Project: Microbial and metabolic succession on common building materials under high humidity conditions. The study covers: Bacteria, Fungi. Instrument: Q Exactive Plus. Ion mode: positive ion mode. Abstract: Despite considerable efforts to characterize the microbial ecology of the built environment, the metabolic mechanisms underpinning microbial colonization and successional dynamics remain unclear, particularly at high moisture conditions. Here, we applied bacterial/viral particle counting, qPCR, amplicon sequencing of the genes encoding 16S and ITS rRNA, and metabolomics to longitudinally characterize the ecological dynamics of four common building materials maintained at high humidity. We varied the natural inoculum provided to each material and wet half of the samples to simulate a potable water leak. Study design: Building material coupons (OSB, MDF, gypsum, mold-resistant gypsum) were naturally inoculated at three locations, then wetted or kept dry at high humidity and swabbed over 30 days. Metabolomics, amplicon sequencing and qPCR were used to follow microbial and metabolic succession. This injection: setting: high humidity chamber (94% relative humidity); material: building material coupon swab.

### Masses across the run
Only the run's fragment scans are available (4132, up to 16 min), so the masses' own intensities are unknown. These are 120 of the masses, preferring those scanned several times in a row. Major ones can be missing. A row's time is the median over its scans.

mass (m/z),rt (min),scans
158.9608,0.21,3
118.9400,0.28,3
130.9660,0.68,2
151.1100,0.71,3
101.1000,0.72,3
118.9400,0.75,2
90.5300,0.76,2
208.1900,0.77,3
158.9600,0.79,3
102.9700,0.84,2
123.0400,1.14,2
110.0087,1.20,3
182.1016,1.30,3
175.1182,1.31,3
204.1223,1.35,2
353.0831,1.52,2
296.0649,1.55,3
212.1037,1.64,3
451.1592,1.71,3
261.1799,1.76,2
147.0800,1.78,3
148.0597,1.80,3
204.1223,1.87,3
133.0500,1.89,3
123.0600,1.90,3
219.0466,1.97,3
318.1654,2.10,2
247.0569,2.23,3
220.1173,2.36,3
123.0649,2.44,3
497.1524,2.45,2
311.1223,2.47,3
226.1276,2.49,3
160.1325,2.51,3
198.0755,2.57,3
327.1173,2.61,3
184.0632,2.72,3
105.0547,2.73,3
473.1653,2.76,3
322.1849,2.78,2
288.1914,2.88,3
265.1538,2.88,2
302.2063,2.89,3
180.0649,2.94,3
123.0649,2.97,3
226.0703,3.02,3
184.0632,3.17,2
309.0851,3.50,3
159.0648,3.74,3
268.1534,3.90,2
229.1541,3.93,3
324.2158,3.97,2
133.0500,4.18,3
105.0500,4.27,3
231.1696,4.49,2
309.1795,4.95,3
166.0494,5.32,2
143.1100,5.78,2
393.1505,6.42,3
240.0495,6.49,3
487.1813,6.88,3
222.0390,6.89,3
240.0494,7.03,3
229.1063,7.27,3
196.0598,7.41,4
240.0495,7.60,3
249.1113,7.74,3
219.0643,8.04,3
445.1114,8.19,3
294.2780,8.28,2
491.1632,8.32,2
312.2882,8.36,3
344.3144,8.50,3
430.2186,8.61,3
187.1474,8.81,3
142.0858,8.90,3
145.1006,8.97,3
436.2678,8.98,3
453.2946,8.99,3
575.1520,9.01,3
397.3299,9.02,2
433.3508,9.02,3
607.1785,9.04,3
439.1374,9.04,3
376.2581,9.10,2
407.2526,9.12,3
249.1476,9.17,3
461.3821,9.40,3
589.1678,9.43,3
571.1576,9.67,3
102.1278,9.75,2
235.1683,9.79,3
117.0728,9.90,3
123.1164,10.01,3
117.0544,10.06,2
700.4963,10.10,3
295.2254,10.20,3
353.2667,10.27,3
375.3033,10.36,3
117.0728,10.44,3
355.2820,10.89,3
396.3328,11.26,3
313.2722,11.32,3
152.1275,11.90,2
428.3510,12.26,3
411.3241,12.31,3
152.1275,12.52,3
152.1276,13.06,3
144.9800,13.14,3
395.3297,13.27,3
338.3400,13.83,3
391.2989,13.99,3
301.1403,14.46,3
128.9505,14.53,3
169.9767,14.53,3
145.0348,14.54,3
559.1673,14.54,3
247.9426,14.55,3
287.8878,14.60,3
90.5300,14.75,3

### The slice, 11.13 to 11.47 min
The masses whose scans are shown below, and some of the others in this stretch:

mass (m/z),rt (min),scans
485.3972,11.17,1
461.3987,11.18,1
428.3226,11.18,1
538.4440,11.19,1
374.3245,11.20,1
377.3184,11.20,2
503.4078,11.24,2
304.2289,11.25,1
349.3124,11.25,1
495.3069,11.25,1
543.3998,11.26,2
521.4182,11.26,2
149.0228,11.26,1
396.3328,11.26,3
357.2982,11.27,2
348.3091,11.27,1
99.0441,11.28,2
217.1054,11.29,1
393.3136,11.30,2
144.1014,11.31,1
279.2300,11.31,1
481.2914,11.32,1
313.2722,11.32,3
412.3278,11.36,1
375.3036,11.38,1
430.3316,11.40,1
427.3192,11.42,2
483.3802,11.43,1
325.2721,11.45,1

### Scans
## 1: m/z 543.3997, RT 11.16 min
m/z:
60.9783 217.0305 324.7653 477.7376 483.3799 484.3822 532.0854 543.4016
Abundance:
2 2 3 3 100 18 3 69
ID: Ion formula probably C32H56NaO5+.
Peak formulas, by exact mass:
  483.3799 C30H52NaO3+
  543.4016 precursor

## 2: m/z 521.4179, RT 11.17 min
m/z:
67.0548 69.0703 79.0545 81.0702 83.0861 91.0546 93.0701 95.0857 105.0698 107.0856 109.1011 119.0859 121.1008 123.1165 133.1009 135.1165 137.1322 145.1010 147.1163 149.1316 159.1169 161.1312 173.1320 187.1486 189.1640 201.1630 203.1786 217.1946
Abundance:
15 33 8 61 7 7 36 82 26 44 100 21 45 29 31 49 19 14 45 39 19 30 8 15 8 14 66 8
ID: C32H57O5+; most likely C32H56O5 as [M+H]+. No structure assigned.
Peak formulas, by exact mass:
  67.0548 C5H7+
  69.0703 C5H9+
  79.0545 C6H7+
  81.0702 C6H9+
  83.0861 C6H11+
  91.0546 C7H7+
  93.0701 C7H9+
  95.0857 C7H11+
  105.0698 C8H9+
  107.0856 C8H11+
  109.1011 C8H13+
  119.0859 C9H11+
  121.1008 C9H13+
  123.1165 C9H15+
  133.1009 C10H13+
  135.1165 C10H15+
  137.1322 C10H17+
  145.1010 C11H13+
  147.1163 C11H15+
  149.1316 C11H17+
  159.1169 C12H15+
  173.1320 C13H17+
  187.1486 C14H19+
  189.1640 C14H21+
  201.1630 C15H21+
  203.1786 C15H23+
  217.1946 C16H25+

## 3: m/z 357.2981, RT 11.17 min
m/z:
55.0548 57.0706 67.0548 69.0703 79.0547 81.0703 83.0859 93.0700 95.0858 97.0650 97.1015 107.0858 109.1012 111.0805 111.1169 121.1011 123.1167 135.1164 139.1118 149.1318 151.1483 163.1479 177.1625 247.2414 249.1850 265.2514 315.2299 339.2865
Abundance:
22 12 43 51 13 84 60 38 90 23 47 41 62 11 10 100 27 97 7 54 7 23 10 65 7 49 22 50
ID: Lipid MG 18:1 (C21H40O4, [M+H]+); chains and positions are not fixed.
Peak formulas, by exact mass:
  55.0548 C4H7+
  57.0706 C4H9+
  67.0548 C5H7+
  69.0703 C5H9+
  79.0547 C6H7+
  81.0703 C6H9+
  83.0859 C6H11+
  93.0700 C7H9+
  95.0858 C7H11+
  97.0650 C6H9O+
  97.1015 C7H13+
  107.0858 C8H11+
  109.1012 C8H13+
  111.0805 C7H11O+
  111.1169 C8H15+
  121.1011 C9H13+
  123.1167 C9H15+
  135.1164 C10H15+
  139.1118 C9H15O+
  149.1318 C11H17+
  151.1483 C11H19+
  163.1479 C12H19+
  247.2414 C18H31+
  265.2514 C18H33O+

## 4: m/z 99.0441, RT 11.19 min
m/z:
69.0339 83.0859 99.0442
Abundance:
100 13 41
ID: Composition C5H7O2+; not identified further. A better scan would help confirm this.
Peak formulas, by exact mass:
  69.0339 C4H5O+
  99.0442 precursor

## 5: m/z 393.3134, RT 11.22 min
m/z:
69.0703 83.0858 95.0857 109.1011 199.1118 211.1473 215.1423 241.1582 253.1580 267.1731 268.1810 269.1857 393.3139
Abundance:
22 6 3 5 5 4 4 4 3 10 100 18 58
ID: [M+H]+ of C28H40O; best candidate, uncertain: Ergosta-4,6,8(14),22-tetraen-3-one, CC(C)C(C)C=CC(C)C1CCC2=C3C=CC4=CC(=O)CCC4(C)C3CCC21C.
Peak formulas, by exact mass:
  69.0703 C5H9+
  83.0858 C6H11+
  109.1011 C8H13+
  199.1118 C14H15O+
  211.1473 C16H19+
  267.1731 C19H23O+
  268.1810 C19H24O+•
  393.3139 precursor
Structure candidates for C28H40O [M+H]+, most likely first:
  67% Ergosta-4,6,8(14),22-tetraen-3-one, CC(C)C(C)C=CC(C)C1CCC2=C3C=CC4=CC(=O)CCC4(C)C3CCC21C
  33% none of these

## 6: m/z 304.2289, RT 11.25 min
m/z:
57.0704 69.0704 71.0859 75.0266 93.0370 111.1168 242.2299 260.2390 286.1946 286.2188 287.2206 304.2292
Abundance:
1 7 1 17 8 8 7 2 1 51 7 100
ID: Neutral losses: H2O to 286.2188. Candidate ion formulas, none certain: C16H34NO2S+, score 0.55. If right, neutral C16H33NO2S, [M+H]+. Under C16H34NO2S+: fragment formulas: 286.2188 C16H32NOS+, 111.1168 C8H15+, 93.0370 C3H9OS+, 75.0266 C3H7S+, 69.0704 C5H9+. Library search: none.

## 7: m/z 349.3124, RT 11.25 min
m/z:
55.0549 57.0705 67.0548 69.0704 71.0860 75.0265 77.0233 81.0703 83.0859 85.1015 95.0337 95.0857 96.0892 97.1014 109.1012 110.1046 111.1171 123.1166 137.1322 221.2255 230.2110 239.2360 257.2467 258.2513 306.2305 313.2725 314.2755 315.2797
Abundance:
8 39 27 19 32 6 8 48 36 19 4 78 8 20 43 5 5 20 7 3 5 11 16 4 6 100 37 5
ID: Likely the lipid MG 16:0 (C19H38O4, [M+NH4]+). What was isolated is the M+1 isotope of that ion.

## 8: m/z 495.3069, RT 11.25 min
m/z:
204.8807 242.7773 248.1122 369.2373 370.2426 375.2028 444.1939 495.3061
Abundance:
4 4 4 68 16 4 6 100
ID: Ion formula probably C29H44NaO5+. This ion alone may not settle the call.

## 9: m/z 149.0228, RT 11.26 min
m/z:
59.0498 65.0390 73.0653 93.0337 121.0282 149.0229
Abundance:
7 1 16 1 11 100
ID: Composition C8H5O3+; not identified further.

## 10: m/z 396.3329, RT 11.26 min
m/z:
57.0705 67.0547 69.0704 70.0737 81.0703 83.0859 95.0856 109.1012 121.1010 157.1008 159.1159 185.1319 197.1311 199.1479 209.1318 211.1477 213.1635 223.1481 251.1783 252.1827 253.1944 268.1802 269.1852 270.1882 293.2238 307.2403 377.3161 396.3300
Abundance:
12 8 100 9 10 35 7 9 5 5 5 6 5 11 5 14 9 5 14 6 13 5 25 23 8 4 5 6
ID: By mass alone: 157.1008 C12H13+, 109.1012 C8H13+, 95.0856 C7H11+, 83.0859 C6H11+, 81.0703 C6H9+, 69.0704 C5H9+, 67.0547 C5H7+, 57.0705 C4H9+. No confident formula. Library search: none.

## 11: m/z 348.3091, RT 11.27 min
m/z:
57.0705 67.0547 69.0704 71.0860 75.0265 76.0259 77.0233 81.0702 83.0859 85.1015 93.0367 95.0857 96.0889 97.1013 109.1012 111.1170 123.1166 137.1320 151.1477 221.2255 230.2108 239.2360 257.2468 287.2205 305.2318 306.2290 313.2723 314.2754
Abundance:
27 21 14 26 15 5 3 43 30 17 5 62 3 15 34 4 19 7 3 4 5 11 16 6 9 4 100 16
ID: Level 3: C19H38O4 | [M+NH4]+ | MG 16:0 or isomer. Branching and the place of the chain on the backbone are not determined.
Peak formulas, by exact mass:
  71.0860 C5H11+
  81.0702 C6H9+
  83.0859 C6H11+
  85.1015 C6H13+
  95.0857 C7H11+
  97.1013 C7H13+
  109.1012 C8H13+
  111.1170 C8H15+
  123.1166 C9H15+
  137.1320 C10H17+
  151.1477 C11H19+
  239.2360 C16H31O+
  257.2468 C16H33O2+
  313.2723 C19H37O3+

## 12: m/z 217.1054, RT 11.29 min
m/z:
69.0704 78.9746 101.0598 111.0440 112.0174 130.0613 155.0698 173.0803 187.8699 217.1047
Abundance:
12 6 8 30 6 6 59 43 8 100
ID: By mass alone: 111.0440 C6H7O2+, 101.0598 C5H9O2+. Candidate ion formulas, none certain: C10H17O5+, score 0.18. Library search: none.

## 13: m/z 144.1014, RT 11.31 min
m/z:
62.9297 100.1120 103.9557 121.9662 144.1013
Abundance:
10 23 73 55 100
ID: Ion formula probably C7H14NO2+.

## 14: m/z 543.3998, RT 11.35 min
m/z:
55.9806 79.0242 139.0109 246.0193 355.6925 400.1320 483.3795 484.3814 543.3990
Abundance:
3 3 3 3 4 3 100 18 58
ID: Comes out with scan 2, and together they fit one molecule, C32H56O5, as [M+H]+ there and [M+Na]+ here. So this ion is probably C32H56NaO5+.
Peak formulas, by exact mass:
  483.3795 C30H52NaO3+
  543.3990 precursor

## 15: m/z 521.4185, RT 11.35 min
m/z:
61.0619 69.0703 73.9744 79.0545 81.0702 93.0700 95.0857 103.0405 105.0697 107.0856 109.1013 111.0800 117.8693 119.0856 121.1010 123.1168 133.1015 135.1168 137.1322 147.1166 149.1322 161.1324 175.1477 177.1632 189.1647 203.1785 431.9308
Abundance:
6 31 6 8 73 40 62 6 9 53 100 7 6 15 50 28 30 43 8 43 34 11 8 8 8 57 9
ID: C32H57O5+; most likely C32H56O5 as [M+H]+. No structure assigned.
Peak formulas, by exact mass:
  69.0703 C5H9+
  79.0545 C6H7+
  81.0702 C6H9+
  93.0700 C7H9+
  95.0857 C7H11+
  105.0697 C8H9+
  107.0856 C8H11+
  109.1013 C8H13+
  111.0800 C7H11O+
  119.0856 C9H11+
  121.1010 C9H13+
  123.1168 C9H15+
  133.1015 C10H13+
  135.1168 C10H15+
  137.1322 C10H17+
  147.1166 C11H15+
  149.1322 C11H17+
  161.1324 C12H17+
  175.1477 C13H19+
  177.1632 C13H21+
  203.1785 C15H23+

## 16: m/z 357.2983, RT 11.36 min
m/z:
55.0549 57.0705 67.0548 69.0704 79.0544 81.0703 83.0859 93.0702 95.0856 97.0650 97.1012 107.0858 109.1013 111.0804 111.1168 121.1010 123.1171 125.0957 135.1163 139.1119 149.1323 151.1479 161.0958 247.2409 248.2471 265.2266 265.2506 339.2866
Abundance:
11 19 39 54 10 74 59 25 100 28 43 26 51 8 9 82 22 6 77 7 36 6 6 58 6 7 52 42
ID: Lipid MG 18:1 (C21H40O4, [M+H]+); chains and positions are not fixed.
Peak formulas, by exact mass:
  55.0549 C4H7+
  57.0705 C4H9+
  67.0548 C5H7+
  69.0704 C5H9+
  79.0544 C6H7+
  81.0703 C6H9+
  83.0859 C6H11+
  93.0702 C7H9+
  95.0856 C7H11+
  97.0650 C6H9O+
  97.1012 C7H13+
  107.0858 C8H11+
  109.1013 C8H13+
  111.0804 C7H11O+
  111.1168 C8H15+
  121.1010 C9H13+
  123.1171 C9H15+
  125.0957 C8H13O+
  135.1163 C10H15+
  139.1119 C9H15O+
  149.1323 C11H17+
  151.1479 C11H19+
  161.0958 C11H13O+
  247.2409 C18H31+

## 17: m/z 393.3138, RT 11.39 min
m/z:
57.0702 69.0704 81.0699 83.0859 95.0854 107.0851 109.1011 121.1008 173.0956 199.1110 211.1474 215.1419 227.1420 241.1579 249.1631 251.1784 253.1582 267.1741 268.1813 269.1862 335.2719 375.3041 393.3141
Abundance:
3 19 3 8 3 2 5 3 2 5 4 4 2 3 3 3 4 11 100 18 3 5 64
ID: Composition C28H41O+; not identified further.
Peak formulas, by exact mass:
  69.0704 C5H9+
  83.0859 C6H11+
  109.1011 C8H13+
  199.1110 C14H15O+
  215.1419 C15H19O+
  267.1741 C19H23O+
  268.1813 C19H24O+•
  375.3041 C28H39+
  393.3141 precursor

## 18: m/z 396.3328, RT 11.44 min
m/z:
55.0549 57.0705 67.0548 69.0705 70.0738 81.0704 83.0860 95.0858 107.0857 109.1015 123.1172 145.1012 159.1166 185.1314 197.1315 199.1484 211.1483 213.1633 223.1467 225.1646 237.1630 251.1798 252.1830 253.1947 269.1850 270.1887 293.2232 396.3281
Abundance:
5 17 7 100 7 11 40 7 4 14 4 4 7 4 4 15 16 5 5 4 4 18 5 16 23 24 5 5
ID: By mass alone: 159.1166 C12H15+, 109.1015 C8H13+, 95.0858 C7H11+, 83.0860 C6H11+, 81.0704 C6H9+, 69.0705 C5H9+, 67.0548 C5H7+, 57.0705 C4H9+. No confident formula. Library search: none.

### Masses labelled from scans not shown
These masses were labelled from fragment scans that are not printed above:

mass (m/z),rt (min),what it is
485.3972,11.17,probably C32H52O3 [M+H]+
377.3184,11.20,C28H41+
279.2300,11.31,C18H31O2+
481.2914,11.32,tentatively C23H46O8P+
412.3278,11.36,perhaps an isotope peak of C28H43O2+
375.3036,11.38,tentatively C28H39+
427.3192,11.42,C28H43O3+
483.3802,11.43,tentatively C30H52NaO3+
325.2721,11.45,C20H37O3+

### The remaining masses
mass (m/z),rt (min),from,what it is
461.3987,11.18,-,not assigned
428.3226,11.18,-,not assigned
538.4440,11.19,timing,probably [M+NH4]+ of the molecule that gives 521.4182 (C32H56O5)
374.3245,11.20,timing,probably [M+NH4]+ of the molecule that gives 357.2982 (MG 18:1)
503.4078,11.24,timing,probably [M+H-H2O]+ of the molecule that gives 521.4182 (C32H56O5)
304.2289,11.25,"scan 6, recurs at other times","not assigned (perhaps background, or a peak's tail)"
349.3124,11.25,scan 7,perhaps an isotope peak of C19H42NO4+
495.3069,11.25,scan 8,tentatively C29H44NaO5+
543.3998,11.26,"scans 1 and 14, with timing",probably [M+Na]+ of the molecule that gives 521.4182 (C32H56O5)
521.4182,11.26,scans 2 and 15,probably C32H56O5 [M+H]+
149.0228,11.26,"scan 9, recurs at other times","probably C8H5O3+ (perhaps background, or a peak's tail)"
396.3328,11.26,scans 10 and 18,not assigned
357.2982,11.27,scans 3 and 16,"MG 18:1, C21H40O4 [M+H]+"
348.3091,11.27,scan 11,"tentatively MG 16:0 or an isomer, C19H38O4 [M+NH4]+"
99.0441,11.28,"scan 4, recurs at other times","probably C5H7O2+ (perhaps background, or a peak's tail)"
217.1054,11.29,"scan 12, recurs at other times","not assigned (perhaps background, or a peak's tail)"
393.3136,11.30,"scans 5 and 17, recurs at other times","tentatively Ergosta-4,6,8(14),22-tetraen-3-one, C28H40O [M+H]+ (perhaps background, or a peak's tail)"
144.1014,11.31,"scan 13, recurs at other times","tentatively C7H14NO2+ (perhaps background, or a peak's tail)"
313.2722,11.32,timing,probably [M+H-H2O]+ of the molecule that gives 348.3091 (tentatively MG 16:0 or an isomer)
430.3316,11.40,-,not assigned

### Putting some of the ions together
- At 11.26 min, 4 masses probably come from one molecule, C32H56O5: 521.4182 [M+H]+, 543.3998 [M+Na]+, 538.4440 [M+NH4]+ and 503.4078 [M+H-H2O]+.
- At 11.27 min, 2 masses probably come from one molecule, MG 18:1 (C21H40O4): 357.2982 [M+H]+ and 374.3245 [M+NH4]+.
- At 11.27 min, 2 masses probably come from one molecule, tentatively MG 16:0 or an isomer (C19H38O4): 348.3091 [M+NH4]+ and 313.2722 [M+H-H2O]+.